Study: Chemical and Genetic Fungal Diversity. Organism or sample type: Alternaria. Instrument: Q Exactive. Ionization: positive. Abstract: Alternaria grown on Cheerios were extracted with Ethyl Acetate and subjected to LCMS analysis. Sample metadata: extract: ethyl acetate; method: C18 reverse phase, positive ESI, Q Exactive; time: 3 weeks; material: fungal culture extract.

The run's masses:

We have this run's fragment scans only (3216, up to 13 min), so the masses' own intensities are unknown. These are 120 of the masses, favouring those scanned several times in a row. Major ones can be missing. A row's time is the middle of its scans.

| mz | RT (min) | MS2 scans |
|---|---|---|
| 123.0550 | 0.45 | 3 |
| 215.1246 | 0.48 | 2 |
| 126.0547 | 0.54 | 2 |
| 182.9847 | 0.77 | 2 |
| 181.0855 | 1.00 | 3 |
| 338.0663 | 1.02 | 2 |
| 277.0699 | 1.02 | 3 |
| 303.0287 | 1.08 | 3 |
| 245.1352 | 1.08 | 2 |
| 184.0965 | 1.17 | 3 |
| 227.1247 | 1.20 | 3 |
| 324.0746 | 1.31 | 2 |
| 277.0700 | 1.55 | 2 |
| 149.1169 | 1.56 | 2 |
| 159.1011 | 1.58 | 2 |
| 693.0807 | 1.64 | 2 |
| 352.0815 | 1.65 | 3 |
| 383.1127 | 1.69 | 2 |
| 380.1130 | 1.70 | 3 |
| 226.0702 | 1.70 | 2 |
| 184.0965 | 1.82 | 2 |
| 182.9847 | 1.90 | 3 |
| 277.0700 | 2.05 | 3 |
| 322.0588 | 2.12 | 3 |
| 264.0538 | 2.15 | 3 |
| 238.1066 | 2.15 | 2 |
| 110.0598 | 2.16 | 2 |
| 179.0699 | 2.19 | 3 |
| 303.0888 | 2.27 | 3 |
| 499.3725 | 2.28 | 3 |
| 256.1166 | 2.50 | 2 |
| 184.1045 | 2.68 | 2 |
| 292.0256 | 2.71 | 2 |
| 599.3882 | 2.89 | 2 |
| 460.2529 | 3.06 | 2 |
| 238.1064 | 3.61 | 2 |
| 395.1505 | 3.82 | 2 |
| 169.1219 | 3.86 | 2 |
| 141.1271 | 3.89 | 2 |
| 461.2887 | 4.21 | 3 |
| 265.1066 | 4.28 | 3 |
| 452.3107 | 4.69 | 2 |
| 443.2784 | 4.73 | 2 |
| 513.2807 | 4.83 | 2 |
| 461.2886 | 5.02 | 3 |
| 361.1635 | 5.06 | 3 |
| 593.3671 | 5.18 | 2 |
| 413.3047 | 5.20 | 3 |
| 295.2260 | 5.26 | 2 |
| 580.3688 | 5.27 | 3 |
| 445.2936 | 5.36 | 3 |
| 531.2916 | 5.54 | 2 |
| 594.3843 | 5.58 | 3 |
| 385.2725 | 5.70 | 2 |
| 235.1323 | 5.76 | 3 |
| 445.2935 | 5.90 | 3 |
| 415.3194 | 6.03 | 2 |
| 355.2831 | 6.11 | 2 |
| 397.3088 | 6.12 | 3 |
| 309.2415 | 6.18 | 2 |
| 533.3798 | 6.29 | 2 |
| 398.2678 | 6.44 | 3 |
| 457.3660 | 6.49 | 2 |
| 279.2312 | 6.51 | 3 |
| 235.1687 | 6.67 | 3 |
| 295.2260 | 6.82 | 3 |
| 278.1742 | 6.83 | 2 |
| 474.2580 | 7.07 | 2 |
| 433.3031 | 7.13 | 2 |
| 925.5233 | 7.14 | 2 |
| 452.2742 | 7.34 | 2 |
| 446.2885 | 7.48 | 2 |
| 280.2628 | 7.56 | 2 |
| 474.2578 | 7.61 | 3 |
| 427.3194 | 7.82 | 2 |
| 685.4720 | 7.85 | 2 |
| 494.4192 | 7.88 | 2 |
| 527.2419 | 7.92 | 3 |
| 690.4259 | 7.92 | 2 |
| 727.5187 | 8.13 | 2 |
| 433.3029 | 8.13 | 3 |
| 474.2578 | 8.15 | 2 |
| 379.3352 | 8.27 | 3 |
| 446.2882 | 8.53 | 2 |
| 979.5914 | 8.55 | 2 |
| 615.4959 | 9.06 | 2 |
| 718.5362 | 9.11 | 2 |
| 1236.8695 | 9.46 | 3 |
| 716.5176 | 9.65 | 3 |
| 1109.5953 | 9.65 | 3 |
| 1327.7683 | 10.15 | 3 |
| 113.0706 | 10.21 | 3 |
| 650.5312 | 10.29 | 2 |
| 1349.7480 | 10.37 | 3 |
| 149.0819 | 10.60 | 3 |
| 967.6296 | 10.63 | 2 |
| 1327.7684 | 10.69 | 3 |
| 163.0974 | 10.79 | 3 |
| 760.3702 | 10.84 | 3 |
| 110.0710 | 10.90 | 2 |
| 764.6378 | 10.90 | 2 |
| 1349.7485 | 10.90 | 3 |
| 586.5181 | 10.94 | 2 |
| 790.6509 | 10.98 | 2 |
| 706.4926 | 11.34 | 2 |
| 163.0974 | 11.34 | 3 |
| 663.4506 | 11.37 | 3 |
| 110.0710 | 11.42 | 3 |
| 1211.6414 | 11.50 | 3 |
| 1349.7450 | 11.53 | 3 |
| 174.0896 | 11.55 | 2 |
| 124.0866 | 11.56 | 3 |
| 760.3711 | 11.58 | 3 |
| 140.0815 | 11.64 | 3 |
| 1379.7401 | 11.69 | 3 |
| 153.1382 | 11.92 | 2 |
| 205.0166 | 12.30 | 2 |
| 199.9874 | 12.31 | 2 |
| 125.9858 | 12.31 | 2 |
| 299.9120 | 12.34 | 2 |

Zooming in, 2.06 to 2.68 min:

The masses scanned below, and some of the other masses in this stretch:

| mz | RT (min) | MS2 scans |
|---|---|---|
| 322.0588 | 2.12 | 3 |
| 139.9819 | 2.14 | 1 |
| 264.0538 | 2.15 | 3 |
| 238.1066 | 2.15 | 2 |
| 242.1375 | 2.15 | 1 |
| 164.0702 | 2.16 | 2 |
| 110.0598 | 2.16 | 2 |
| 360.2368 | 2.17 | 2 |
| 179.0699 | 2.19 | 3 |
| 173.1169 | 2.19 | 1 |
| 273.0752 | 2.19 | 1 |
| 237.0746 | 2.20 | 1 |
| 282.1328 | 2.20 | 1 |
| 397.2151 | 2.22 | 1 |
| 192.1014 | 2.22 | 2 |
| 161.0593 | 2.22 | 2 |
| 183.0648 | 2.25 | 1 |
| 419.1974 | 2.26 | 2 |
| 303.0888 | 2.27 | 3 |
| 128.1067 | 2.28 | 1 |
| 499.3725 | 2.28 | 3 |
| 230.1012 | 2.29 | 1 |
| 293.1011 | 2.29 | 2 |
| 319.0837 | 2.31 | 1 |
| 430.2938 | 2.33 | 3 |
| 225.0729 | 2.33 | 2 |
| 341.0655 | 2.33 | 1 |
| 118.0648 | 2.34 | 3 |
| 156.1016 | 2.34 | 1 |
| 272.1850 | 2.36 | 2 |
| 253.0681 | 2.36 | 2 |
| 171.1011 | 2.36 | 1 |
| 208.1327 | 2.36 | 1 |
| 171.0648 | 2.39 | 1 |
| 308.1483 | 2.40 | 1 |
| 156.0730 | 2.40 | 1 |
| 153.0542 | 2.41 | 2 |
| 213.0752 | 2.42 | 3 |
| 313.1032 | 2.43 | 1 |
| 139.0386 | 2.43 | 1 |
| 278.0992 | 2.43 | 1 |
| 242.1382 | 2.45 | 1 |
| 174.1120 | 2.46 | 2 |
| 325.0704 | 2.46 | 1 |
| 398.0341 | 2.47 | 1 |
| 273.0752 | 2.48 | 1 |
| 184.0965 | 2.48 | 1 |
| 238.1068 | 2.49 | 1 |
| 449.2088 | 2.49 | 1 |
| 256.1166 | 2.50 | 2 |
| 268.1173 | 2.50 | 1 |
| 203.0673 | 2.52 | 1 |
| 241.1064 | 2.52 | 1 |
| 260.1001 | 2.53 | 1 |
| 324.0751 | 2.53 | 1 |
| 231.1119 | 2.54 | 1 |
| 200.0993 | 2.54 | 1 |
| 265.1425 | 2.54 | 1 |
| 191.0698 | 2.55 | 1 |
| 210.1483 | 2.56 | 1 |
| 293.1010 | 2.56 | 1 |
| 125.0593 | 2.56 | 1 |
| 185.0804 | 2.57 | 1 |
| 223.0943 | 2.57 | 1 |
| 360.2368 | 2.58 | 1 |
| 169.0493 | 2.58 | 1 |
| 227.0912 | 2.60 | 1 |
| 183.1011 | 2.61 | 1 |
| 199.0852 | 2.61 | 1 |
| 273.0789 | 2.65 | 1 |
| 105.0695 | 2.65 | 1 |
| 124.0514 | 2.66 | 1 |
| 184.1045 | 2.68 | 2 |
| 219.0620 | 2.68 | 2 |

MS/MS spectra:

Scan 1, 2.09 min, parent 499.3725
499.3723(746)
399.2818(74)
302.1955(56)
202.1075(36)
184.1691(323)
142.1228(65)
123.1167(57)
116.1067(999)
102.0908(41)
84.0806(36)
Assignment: Ion C27H51N2O6+, likely [M+H]+ of C27H50N2O6; structure open.
Assigned peaks: 499.3723: precursor; 302.1955: C15H28NO5+; 184.1691: C11H22NO+; 142.1228: C8H16NO+; 123.1167: C9H15+; 116.1067: C6H14NO+; 102.0908: C5H12NO+

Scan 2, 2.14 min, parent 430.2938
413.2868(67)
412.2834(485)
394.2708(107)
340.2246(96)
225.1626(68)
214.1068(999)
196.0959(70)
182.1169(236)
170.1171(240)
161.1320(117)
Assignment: C26H39NO4, [M+H]+, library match (level 2). SMILES CCC(C)c1c(O)c(C(=O)C2C3C(C)CC(C)CC3C=CC2C2(C)OC2C)c(O)n1C.
Assigned peaks: 412.2834: C26H38NO3+ (H2O lost); 225.1626: C17H21+; 214.1068: C10H16NO4+; 196.0959: C10H14NO3+ from *C(=O)c1c(O)c(C(C)CC)n(C)c1O; 182.1169: C10H16NO2+; 170.1171: C9H16NO2+ from *c1c(O)c(C(C)CC)n(C)c1O; 161.1320: C12H17+

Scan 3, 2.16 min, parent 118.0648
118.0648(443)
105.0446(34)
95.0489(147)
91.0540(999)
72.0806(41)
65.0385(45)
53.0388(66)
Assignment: The ion is C8H8N+.
Assigned peaks: 118.0648: precursor; 91.0540: C7H7+ (HCN lost); 65.0385: C5H5+ (C3H3N lost); 53.0388: C4H5+ (C4H3N lost)

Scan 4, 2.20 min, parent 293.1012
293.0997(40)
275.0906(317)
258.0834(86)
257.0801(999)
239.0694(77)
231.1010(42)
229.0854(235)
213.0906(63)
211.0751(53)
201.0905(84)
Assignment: C15H16O6, seen as [M+H]+. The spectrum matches Altenuene, COc1cc(O)c2c(c1)C1=CC(O)C(O)CC1(C)OC2=O (MSI level 2). Compound class: Organoheterocyclic compounds / Benzopyrans.
Assigned peaks: 293.0997: precursor; 275.0906: C15H15O5+ (H2O lost); 257.0801: C15H13O4+ (2 H2O lost); 239.0694: C15H11O3+ (3 H2O lost); 231.1010: C14H15O3+ (CH2O3 lost); 229.0854: C14H13O3+ (CH2O2 + H2O lost); 213.0906: C14H13O2+ (CH4O4 lost); 211.0751: C14H11O2+; 201.0905: C13H13O2+ (C2H4O4 lost)

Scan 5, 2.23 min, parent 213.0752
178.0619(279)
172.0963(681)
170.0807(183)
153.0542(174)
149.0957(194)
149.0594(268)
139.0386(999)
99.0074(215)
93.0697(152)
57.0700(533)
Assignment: The ion is C10H13O5+.
Assigned peaks: 178.0619: C10H10O3+•; 153.0542: C8H9O3+ (C2H4O2 lost); 149.0594: C9H9O2+ (CH2O2 + H2O lost); 139.0386: C7H7O3+ (C3H6O2 lost); 99.0074: C4H3O3+; 93.0697: C7H9+; 57.0700: C4H9+

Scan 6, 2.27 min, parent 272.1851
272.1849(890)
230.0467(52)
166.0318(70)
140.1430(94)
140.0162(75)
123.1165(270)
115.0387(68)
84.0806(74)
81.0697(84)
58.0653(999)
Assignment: Ion C14H26NO4+, likely [M+H]+ of C14H25NO4; structure open.
Assigned peaks: 272.1849: precursor; 140.1430: C9H18N+; 123.1165: C9H15+; 115.0387: C5H7O3+; 84.0806: C5H10N+; 81.0697: C6H9+; 58.0653: C3H8N+
Possible structures for C14H25NO4 [M+H]+ (probability): 25% COC(=O)CCC(=O)OC1CC(C)(C)NC(C)(C)C1; 23% CC1(C)CC(OC(=O)CCCC(=O)O)CC(C)(C)N1; 4% CC(CC(=O)OC1CC(C)(C)NC(C)(C)C1)C(=O)O; 48% none of these

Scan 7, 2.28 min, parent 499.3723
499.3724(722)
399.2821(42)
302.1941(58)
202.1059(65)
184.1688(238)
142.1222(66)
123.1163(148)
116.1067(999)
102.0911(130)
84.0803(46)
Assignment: Ion C27H51N2O6+, likely [M+H]+ of C27H50N2O6; structure open.
Assigned peaks: 499.3724: precursor; 202.1059: C9H16NO4+; 184.1688: C11H22NO+; 142.1222: C8H16NO+; 123.1163: C9H15+; 116.1067: C6H14NO+; 102.0911: C5H12NO+; 84.0803: C5H10N+

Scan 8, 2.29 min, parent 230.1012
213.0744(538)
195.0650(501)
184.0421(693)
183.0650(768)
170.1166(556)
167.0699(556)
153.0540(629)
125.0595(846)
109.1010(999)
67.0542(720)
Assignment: The ion is C10H16NO5+.
Assigned peaks: 213.0744: C10H13O5+ (NH3 lost); 195.0650: C10H11O4+ (H2O + NH3 lost); 183.0650: C9H11O4+ (CH5NO lost); 167.0699: C9H11O3+ (CH5NO2 lost); 153.0540: C8H9O3+ (C2H7NO2 lost); 125.0595: C7H9O2+; 109.1010: C8H13+; 67.0542: C5H7+

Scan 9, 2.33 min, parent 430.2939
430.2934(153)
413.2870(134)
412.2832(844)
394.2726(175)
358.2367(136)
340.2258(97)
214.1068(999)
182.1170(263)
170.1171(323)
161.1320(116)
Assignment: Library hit: CCC(C)c1c(O)c(C(=O)C2C3C(C)CC(C)CC3C=CC2C2(C)OC2C)c(O)n1C; C26H39NO4; [M+H]+.
Assigned peaks: 430.2934: precursor; 412.2832: C26H38NO3+ (H2O lost); 394.2726: C26H36NO2+ (2 H2O lost); 358.2367: C22H32NO3+ from *C1C=CC2CC(C)CC(C)C2C1C(=O)c1c(O)c(C(C)CC)n(C)c1O; 340.2258: C22H30NO2+ (C4H10O2 lost); 214.1068: C10H16NO4+; 182.1170: C10H16NO2+; 170.1171: C9H16NO2+ from *c1c(O)c(C(C)CC)n(C)c1O; 161.1320: C12H17+

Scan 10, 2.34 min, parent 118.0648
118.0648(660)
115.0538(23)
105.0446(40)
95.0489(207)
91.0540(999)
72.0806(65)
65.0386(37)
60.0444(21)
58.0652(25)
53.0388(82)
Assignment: The ion is C8H8N+.
Assigned peaks: 118.0648: precursor; 91.0540: C7H7+ (HCN lost); 53.0388: C4H5+ (C4H3N lost)

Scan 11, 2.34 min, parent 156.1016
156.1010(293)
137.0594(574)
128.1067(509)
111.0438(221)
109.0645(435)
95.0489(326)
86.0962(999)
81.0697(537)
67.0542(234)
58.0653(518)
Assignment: The ion is C8H14NO2+.
Assigned peaks: 156.1010: precursor; 111.0438: C6H7O2+ (C2H7N lost); 109.0645: C7H9O+ (CH5NO lost); 95.0489: C6H7O+ (C2H7NO lost); 81.0697: C6H9+ (C2H5NO2 lost); 67.0542: C5H7+ (C3H7NO2 lost)

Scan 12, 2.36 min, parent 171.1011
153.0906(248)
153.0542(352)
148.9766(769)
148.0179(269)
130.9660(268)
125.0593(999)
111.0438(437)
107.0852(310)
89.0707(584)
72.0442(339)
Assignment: Ion C9H15O3+, likely [M+H]+ of C9H14O3; structure open.
Assigned peaks: 153.0906: C9H13O2+ (H2O lost); 125.0593: C7H9O2+ (C2H6O lost); 111.0438: C6H7O2+ (C3H8O lost); 107.0852: C8H11+ (CH2O2 + H2O lost)

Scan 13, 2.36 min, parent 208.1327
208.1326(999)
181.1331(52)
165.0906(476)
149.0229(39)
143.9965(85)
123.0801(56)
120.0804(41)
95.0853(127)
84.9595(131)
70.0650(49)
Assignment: The ion is C12H18NO2+.
Assigned peaks: 208.1326: precursor; 165.0906: C10H13O2+ (C2H5N lost); 123.0801: C8H11O+ (C4H7NO lost); 120.0804: C8H10N+ (C4H8O2 lost); 95.0853: C7H11+; 70.0650: C4H8N+

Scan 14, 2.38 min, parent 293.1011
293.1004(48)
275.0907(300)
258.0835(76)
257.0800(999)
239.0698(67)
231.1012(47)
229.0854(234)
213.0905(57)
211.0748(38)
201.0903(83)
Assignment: Neutral formula C15H16O6 ([M+H]+); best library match Altenuene, SMILES COc1cc(O)c2c(c1)C1=CC(O)C(O)CC1(C)OC2=O.
Assigned peaks: 293.1004: precursor; 275.0907: C15H15O5+ (H2O lost); 257.0800: C15H13O4+ (2 H2O lost); 239.0698: C15H11O3+ (3 H2O lost); 231.1012: C14H15O3+ (CH2O3 lost); 229.0854: C14H13O3+ (CH2O2 + H2O lost); 213.0905: C14H13O2+ (CH4O4 lost); 211.0748: C14H11O2+; 201.0903: C13H13O2+ (C2H4O4 lost)

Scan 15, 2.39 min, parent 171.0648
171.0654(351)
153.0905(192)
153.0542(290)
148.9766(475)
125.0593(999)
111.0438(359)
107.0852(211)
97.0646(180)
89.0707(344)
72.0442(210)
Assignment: Ion C8H11O4+, likely [M+H]+ of C8H10O4; structure open.
Assigned peaks: 171.0654: precursor; 153.0542: C8H9O3+ (H2O lost); 125.0593: C7H9O2+ (CH2O2 lost); 111.0438: C6H7O2+ (C2H4O2 lost); 97.0646: C6H9O+ (C2H2O3 lost)
Possible structures for C8H10O4 [M+H]+ (probability): 15% Penicillic acid, C=C(C)C(=O)C(=CC(=O)O)OC; 6% 5-hydroxy-4-methoxy-5-prop-1-en-2-ylfuran-2-one, C=C(C)C1(O)OC(=O)C=C1OC; 79% none of these

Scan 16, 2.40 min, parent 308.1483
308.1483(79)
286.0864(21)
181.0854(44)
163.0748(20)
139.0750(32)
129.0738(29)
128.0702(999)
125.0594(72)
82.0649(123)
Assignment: The ion is C16H22NO5+.
Assigned peaks: 308.1483: precursor; 181.0854: C10H13O3+; 128.0702: C6H10NO2+; 125.0594: C7H9O2+; 82.0649: C5H8N+

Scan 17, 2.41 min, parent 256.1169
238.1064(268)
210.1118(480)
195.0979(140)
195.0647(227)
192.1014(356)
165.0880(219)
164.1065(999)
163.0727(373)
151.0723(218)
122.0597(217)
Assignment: Ion C12H18NO5+, likely [M+H]+ of C12H17NO5; structure open.
Assigned peaks: 238.1064: C12H16NO4+ (H2O lost); 210.1118: C11H16NO3+ (CH2O2 lost); 195.0647: C10H11O4+ (C2H7NO lost); 192.1014: C11H14NO2+ (CH2O2 + H2O lost); 164.1065: C10H14NO+ (C2H4O4 lost); 122.0597: C7H8NO+

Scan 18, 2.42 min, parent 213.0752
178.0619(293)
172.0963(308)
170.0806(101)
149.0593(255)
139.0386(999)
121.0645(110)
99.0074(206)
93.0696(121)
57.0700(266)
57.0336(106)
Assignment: The ion is C10H13O5+.
Assigned peaks: 178.0619: C10H10O3+•; 149.0593: C9H9O2+ (CH2O2 + H2O lost); 139.0386: C7H7O3+ (C3H6O2 lost); 121.0645: C8H9O+ (C2H4O4 lost); 99.0074: C4H3O3+; 93.0696: C7H9+; 57.0700: C4H9+; 57.0336: C3H5O+

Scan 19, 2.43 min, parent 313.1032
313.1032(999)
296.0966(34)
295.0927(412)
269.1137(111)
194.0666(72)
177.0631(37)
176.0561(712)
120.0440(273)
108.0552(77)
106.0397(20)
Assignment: Pteroic acid, C14H12N6O3, [M+H]+, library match (level 2). SMILES Nc1nc(=O)c2nc(CNc3ccc(C(=O)O)cc3)cnc2[nH]1. Belongs to Pteridines and derivatives.
Assigned peaks: 313.1032: precursor; 295.0927: C14H11N6O2+ (H2O lost); 269.1137: C13H13N6O+ (CO2 lost); 194.0666: C7H8N5O2+; 176.0561: C7H6N5O+ from *Cc1cnc2[nH]c(N)nc(=O)c2n1; 120.0440: C7H6NO+; 108.0552: C5H6N3+; 106.0397: C5H4N3+

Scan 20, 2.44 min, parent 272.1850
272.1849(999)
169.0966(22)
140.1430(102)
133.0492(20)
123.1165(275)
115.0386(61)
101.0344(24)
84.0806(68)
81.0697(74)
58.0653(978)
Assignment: Ion C14H26NO4+, likely [M+H]+ of C14H25NO4; structure open. Likely class: Fatty Acyls.
Assigned peaks: 272.1849: precursor; 140.1430: C9H18N+; 123.1165: C9H15+; 115.0386: C5H7O3+; 84.0806: C5H10N+; 81.0697: C6H9+; 58.0653: C3H8N+
Possible structures for C14H25NO4 [M+H]+ (probability): 25% COC(=O)CCC(=O)OC1CC(C)(C)NC(C)(C)C1; 23% CC1(C)CC(OC(=O)CCCC(=O)O)CC(C)(C)N1; 4% CC(CC(=O)OC1CC(C)(C)NC(C)(C)C1)C(=O)O; 48% none of these

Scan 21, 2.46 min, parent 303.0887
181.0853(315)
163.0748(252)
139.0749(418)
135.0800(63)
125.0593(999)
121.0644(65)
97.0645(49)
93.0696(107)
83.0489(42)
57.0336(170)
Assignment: Ion C13H19O6S+; neutral C13H18O6S, RDBE 5; structure open.
Assigned peaks: 181.0853: C10H13O3+; 163.0748: C10H11O2+; 139.0749: C8H11O2+; 135.0800: C9H11O+; 125.0593: C7H9O2+; 121.0644: C8H9O+; 97.0645: C6H9O+; 93.0696: C7H9+; 83.0489: C5H7O+; 57.0336: C3H5O+

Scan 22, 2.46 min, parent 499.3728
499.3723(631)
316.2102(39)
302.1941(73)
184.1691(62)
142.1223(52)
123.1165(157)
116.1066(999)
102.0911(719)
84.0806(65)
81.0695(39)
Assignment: Ion C27H51N2O6+, likely [M+H]+ of C27H50N2O6; structure open.
Assigned peaks: 499.3723: precursor; 184.1691: C11H22NO+; 142.1223: C8H16NO+; 123.1165: C9H15+; 116.1066: C6H14NO+; 102.0911: C5H12NO+; 84.0806: C5H10N+

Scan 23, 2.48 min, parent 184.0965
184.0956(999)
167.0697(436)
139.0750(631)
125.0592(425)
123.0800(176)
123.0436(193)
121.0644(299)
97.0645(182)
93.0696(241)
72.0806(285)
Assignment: The ion is C9H14NO3+.
Assigned peaks: 184.0956: precursor; 167.0697: C9H11O3+ (NH3 lost); 139.0750: C8H11O2+ (CH3NO lost); 125.0592: C7H9O2+ (C2H5NO lost); 123.0800: C8H11O+ (CH3NO2 lost); 123.0436: C7H7O2+ (C2H7NO lost); 121.0644: C8H9O+ (CH5NO2 lost); 97.0645: C6H9O+ (C3H5NO2 lost); 93.0696: C7H9+ (C2H5NO3 lost); 72.0806: C4H10N+

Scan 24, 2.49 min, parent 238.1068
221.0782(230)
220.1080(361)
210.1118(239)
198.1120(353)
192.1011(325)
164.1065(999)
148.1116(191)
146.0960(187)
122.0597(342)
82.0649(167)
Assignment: Appears at about the same time as scan 17, and together they fit one molecule, C12H17NO5, as [M+H]+ there and [M+H-H2O]+ here. The ion is then C12H16NO4+.
Assigned peaks: 210.1118: C11H16NO3+ (CO lost); 192.1011: C11H14NO2+ (CH2O2 lost); 164.1065: C10H14NO+ (C2H2O3 lost); 148.1116: C10H14N+ (C2H2O4 lost); 146.0960: C10H12N+ (C2H4O4 lost); 122.0597: C7H8NO+; 82.0649: C5H8N+
Possible structures for C12H15NO4 [M+H]+ (probability): 12% CC1OC(=O)C(n2c(C=O)ccc2CO)C1C; 88% none of these

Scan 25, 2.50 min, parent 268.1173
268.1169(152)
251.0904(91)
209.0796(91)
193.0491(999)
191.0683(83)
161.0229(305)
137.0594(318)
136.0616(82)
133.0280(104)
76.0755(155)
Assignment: Best ion formula, uncertain: C13H18NO5+.
Assigned peaks: 268.1169: precursor; 251.0904: C13H15O5+ (NH3 lost); 209.0796: C11H13O4+ (C2H5NO lost); 193.0491: C10H9O4+ (C3H9NO lost); 137.0594: C8H9O2+; 133.0280: C8H5O2+; 76.0755: C3H10NO+

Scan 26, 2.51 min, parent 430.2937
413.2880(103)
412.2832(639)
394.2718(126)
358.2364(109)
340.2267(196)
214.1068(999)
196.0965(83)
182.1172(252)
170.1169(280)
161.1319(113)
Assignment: C26H39NO4, [M+H]+, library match (level 2). SMILES CCC(C)c1c(O)c(C(=O)C2C3C(C)CC(C)CC3C=CC2C2(C)OC2C)c(O)n1C.
Assigned peaks: 412.2832: C26H38NO3+ (H2O lost); 394.2718: C26H36NO2+ (2 H2O lost); 358.2364: C22H32NO3+ from *C1C=CC2CC(C)CC(C)C2C1C(=O)c1c(O)c(C(C)CC)n(C)c1O; 340.2267: C22H30NO2+ (C4H10O2 lost); 214.1068: C10H16NO4+; 196.0965: C10H14NO3+ from *C(=O)c1c(O)c(C(C)CC)n(C)c1O; 182.1172: C10H16NO2+; 170.1169: C9H16NO2+ from *c1c(O)c(C(C)CC)n(C)c1O; 161.1319: C12H17+

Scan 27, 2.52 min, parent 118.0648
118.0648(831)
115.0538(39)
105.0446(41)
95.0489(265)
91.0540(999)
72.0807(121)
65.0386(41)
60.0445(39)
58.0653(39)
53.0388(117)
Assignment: The ion is C8H8N+.
Assigned peaks: 118.0648: precursor; 91.0540: C7H7+ (HCN lost); 65.0386: C5H5+ (C3H3N lost); 53.0388: C4H5+ (C4H3N lost)

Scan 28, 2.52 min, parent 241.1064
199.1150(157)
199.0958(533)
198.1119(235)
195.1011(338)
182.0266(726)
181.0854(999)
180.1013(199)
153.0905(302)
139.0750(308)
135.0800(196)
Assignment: The ion is C12H17O5+.
Assigned peaks: 199.0958: C10H15O4+ (C2H2O lost); 195.1011: C11H15O3+ (CH2O2 lost); 181.0854: C10H13O3+ (C2H4O2 lost); 153.0905: C9H13O2+ (C3H4O3 lost); 139.0750: C8H11O2+; 135.0800: C9H11O+

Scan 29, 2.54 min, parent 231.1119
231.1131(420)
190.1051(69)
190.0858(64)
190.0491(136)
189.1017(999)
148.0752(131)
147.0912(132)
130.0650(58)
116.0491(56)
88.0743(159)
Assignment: Ion C13H15N2O2+, likely [M+H]+ of C13H14N2O2; structure open.
Assigned peaks: 231.1131: precursor; 190.0858: C11H12NO2+ (C2H3N lost); 189.1017: C11H13N2O+ (C2H2O lost); 148.0752: C9H10NO+ (C4H5NO lost); 147.0912: C9H11N2+ (C4H4O2 lost); 130.0650: C9H8N+; 116.0491: C8H6N+

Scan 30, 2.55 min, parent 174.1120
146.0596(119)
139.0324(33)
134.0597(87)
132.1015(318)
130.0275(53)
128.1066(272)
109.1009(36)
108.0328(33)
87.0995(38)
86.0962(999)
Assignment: [M+H]+ of N-acetyl-l-leucine (C8H15NO3); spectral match. CC(=O)NC(CC(C)C)C(=O)O Regioisomers cannot be ruled out by MS2.
Assigned peaks: 132.1015: C6H14NO2+ (C2H2O lost); 128.1066: C7H14NO+ (CH2O2 lost); 86.0962: C5H12N+ (C3H4O3 lost)

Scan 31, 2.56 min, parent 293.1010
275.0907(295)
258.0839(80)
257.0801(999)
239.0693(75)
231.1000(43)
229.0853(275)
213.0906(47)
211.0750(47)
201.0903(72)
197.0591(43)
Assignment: Altenuene, C15H16O6, [M+H]+, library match (level 2). SMILES COc1cc(O)c2c(c1)C1=CC(O)C(O)CC1(C)OC2=O.
Assigned peaks: 275.0907: C15H15O5+ (H2O lost); 257.0801: C15H13O4+ (2 H2O lost); 239.0693: C15H11O3+ (3 H2O lost); 231.1000: C14H15O3+ (CH2O3 lost); 229.0853: C14H13O3+ (CH2O2 + H2O lost); 213.0906: C14H13O2+ (CH4O4 lost); 211.0750: C14H11O2+; 201.0903: C13H13O2+ (C2H4O4 lost); 197.0591: C13H9O2+

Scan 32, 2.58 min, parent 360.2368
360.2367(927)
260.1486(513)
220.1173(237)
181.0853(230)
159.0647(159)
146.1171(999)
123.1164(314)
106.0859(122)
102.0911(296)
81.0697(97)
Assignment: Ion C18H34NO6+, likely [M+H]+ of C18H33NO6; structure open. Likely class: Fatty Acyls.
Assigned peaks: 360.2367: precursor; 260.1486: C12H22NO5+; 220.1173: C9H18NO5+; 181.0853: C10H13O3+; 159.0647: C7H11O4+; 146.1171: C7H16NO2+; 123.1164: C9H15+; 106.0859: C4H12NO2+; 102.0911: C5H12NO+; 81.0697: C6H9+
Possible structures for C18H33NO6 [M+H]+ (probability): 13% COC(=O)CCC(=O)OCCOCCN1C(C)(C)CC(O)CC1(C)C (in silico); 7% COC(=O)CCC(=O)OC1CC(C)(C)N(OCC(C)(C)O)C(C)(C)C1; 80% none of these

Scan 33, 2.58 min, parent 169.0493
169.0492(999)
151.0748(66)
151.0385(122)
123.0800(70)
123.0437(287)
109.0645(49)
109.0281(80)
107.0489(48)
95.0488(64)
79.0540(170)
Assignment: The ion is C8H9O4+.
Assigned peaks: 169.0492: precursor; 151.0385: C8H7O3+ (H2O lost); 123.0437: C7H7O2+ (CH2O2 lost); 109.0281: C6H5O2+ (C2H4O2 lost); 107.0489: C7H7O+ (CH2O3 lost); 95.0488: C6H7O+ (C2H2O3 lost); 79.0540: C6H7+ (C2H2O4 lost)

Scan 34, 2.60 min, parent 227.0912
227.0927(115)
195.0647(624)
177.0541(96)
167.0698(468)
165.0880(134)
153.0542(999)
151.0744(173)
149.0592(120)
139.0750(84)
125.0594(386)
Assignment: The ion is C11H15O5+.
Assigned peaks: 227.0927: precursor; 195.0647: C10H11O4+ (CH4O lost); 177.0541: C10H9O3+; 167.0698: C9H11O3+ (C2H4O2 lost); 153.0542: C8H9O3+ (C3H6O2 lost); 151.0744: C9H11O2+ (C2H4O3 lost); 149.0592: C9H9O2+ (C2H6O3 lost); 139.0750: C8H11O2+ (C3H4O3 lost); 125.0594: C7H9O2+

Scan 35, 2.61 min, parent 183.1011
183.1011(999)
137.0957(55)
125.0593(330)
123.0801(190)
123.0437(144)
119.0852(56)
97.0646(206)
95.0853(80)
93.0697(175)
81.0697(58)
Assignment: The ion is C10H15O3+.
Assigned peaks: 183.1011: precursor; 137.0957: C9H13O+ (CH2O2 lost); 125.0593: C7H9O2+ (C3H6O lost); 123.0801: C8H11O+ (C2H4O2 lost); 123.0437: C7H7O2+ (C3H8O lost); 119.0852: C9H11+ (CH2O2 + H2O lost); 97.0646: C6H9O+ (C4H6O2 lost); 95.0853: C7H11+ (C3H4O3 lost); 93.0697: C7H9+ (C3H6O3 lost); 81.0697: C6H9+

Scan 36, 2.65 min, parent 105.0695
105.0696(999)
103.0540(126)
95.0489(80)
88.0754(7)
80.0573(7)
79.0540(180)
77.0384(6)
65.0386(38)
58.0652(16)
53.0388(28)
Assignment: The ion is C8H9+.
Assigned peaks: 105.0696: precursor; 79.0540: C6H7+ (C2H2 lost); 65.0386: C5H5+ (C3H4 lost); 53.0388: C4H5+ (C4H4 lost)

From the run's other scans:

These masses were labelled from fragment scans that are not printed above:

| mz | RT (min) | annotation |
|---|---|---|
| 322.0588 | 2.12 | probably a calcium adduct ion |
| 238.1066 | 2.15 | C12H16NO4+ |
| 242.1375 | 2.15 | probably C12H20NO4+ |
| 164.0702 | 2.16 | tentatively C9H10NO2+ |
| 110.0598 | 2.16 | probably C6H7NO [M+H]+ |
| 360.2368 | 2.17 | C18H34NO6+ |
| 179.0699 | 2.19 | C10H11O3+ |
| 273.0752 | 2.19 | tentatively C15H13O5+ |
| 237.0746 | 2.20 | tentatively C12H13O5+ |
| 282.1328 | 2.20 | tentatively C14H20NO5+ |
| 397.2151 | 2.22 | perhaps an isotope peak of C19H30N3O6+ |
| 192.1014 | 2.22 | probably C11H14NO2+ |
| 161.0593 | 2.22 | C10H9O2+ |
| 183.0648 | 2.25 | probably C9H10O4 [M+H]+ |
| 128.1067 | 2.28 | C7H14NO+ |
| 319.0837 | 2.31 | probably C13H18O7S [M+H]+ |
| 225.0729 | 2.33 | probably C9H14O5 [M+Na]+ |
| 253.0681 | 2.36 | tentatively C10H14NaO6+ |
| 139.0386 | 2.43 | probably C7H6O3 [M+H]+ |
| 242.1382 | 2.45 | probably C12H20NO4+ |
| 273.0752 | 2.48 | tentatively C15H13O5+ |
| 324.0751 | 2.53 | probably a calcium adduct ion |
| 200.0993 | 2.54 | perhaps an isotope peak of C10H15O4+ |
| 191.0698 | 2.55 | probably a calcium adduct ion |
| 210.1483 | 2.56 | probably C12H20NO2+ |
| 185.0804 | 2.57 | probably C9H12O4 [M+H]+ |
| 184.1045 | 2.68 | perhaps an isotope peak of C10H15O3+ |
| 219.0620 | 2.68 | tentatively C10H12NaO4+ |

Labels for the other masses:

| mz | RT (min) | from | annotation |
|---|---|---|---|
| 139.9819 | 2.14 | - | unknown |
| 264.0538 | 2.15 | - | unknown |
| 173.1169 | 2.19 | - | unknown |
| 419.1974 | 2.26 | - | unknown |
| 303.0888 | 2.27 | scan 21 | C13H19O6S+ |
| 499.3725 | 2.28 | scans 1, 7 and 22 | probably C27H50N2O6 [M+H]+ |
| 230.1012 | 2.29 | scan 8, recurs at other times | C10H16NO5+ (perhaps background, or a peak's tail) |
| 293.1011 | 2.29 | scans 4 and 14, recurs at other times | putatively Altenuene, C15H16O6 [M+H]+ (perhaps background, or a peak's tail) |
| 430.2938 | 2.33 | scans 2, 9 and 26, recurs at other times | putatively CCC(C)c1c(O)c(C(=O)C2C3C(C)CC(C)CC3C=CC2C2(C)OC2C)c(O)n1C, C26H39NO4 [M+H]+ (perhaps background, or a peak's tail) |
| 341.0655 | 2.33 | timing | probably [M+Na]+ of the molecule that gives 319.0837 (C13H18O7S) |
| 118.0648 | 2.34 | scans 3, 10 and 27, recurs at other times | C8H8N+ (perhaps background, or a peak's tail) |
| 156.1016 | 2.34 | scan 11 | C8H14NO2+ |
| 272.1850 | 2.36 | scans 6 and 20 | probably C14H25NO4 [M+H]+ |
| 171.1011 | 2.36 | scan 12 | probably C9H14O3 [M+H]+ |
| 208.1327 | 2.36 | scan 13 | C12H18NO2+ |
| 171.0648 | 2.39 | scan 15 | probably C8H10O4 [M+H]+ |
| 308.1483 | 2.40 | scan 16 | C16H22NO5+ |
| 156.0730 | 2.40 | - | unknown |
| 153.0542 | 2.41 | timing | probably [M+H-H2O]+ of the molecule that gives 171.0648 (C8H10O4) |
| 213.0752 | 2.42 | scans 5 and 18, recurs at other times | C10H13O5+ (perhaps background, or a peak's tail) |
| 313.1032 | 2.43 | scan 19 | putatively Pteroic acid, C14H12N6O3 [M+H]+ |
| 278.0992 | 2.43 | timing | probably [M+Na]+ of the molecule that gives 256.1166 (C12H17NO5) |
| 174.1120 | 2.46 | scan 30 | putatively N-acetyl-l-leucine or an isomer, C8H15NO3 [M+H]+ |
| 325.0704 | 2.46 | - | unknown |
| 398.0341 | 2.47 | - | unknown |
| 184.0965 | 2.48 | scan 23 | C9H14NO3+ |
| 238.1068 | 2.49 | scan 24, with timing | probably [M+H-H2O]+ of the molecule that gives 256.1166 (C12H17NO5) |
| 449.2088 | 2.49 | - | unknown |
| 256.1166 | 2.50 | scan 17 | probably C12H17NO5 [M+H]+ |
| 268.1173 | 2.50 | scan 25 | tentatively C13H18NO5+ |
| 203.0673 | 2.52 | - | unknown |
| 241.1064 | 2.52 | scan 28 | C12H17O5+ |
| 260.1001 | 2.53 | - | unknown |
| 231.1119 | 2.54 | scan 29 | probably C13H14N2O2 [M+H]+ |
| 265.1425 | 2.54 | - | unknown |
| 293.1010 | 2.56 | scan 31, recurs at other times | putatively Altenuene, C15H16O6 [M+H]+ (perhaps background, or a peak's tail) |
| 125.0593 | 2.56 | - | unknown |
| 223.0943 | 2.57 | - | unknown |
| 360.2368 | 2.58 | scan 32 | probably C18H33NO6 [M+H]+ |
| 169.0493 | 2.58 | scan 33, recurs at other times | C8H9O4+ (perhaps background, or a peak's tail) |
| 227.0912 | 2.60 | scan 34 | C11H15O5+ |
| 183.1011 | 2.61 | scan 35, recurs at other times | C10H15O3+ (perhaps background, or a peak's tail) |
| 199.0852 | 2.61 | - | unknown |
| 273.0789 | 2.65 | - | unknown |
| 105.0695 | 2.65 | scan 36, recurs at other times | C8H9+ (perhaps background, or a peak's tail) |
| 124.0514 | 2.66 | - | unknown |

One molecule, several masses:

- At 2.31 min, 2 masses probably come from one molecule, C13H18O7S: 319.0837 [M+H]+ and 341.0655 [M+Na]+.
- At 2.39 min, 2 masses probably come from one molecule, C8H10O4: 171.0648 [M+H]+ and 153.0542 [M+H-H2O]+.
- At 2.50 min, 3 masses probably come from one molecule, C12H17NO5: 256.1166 [M+H]+, 278.0992 [M+Na]+ and 238.1068 [M+H-H2O]+.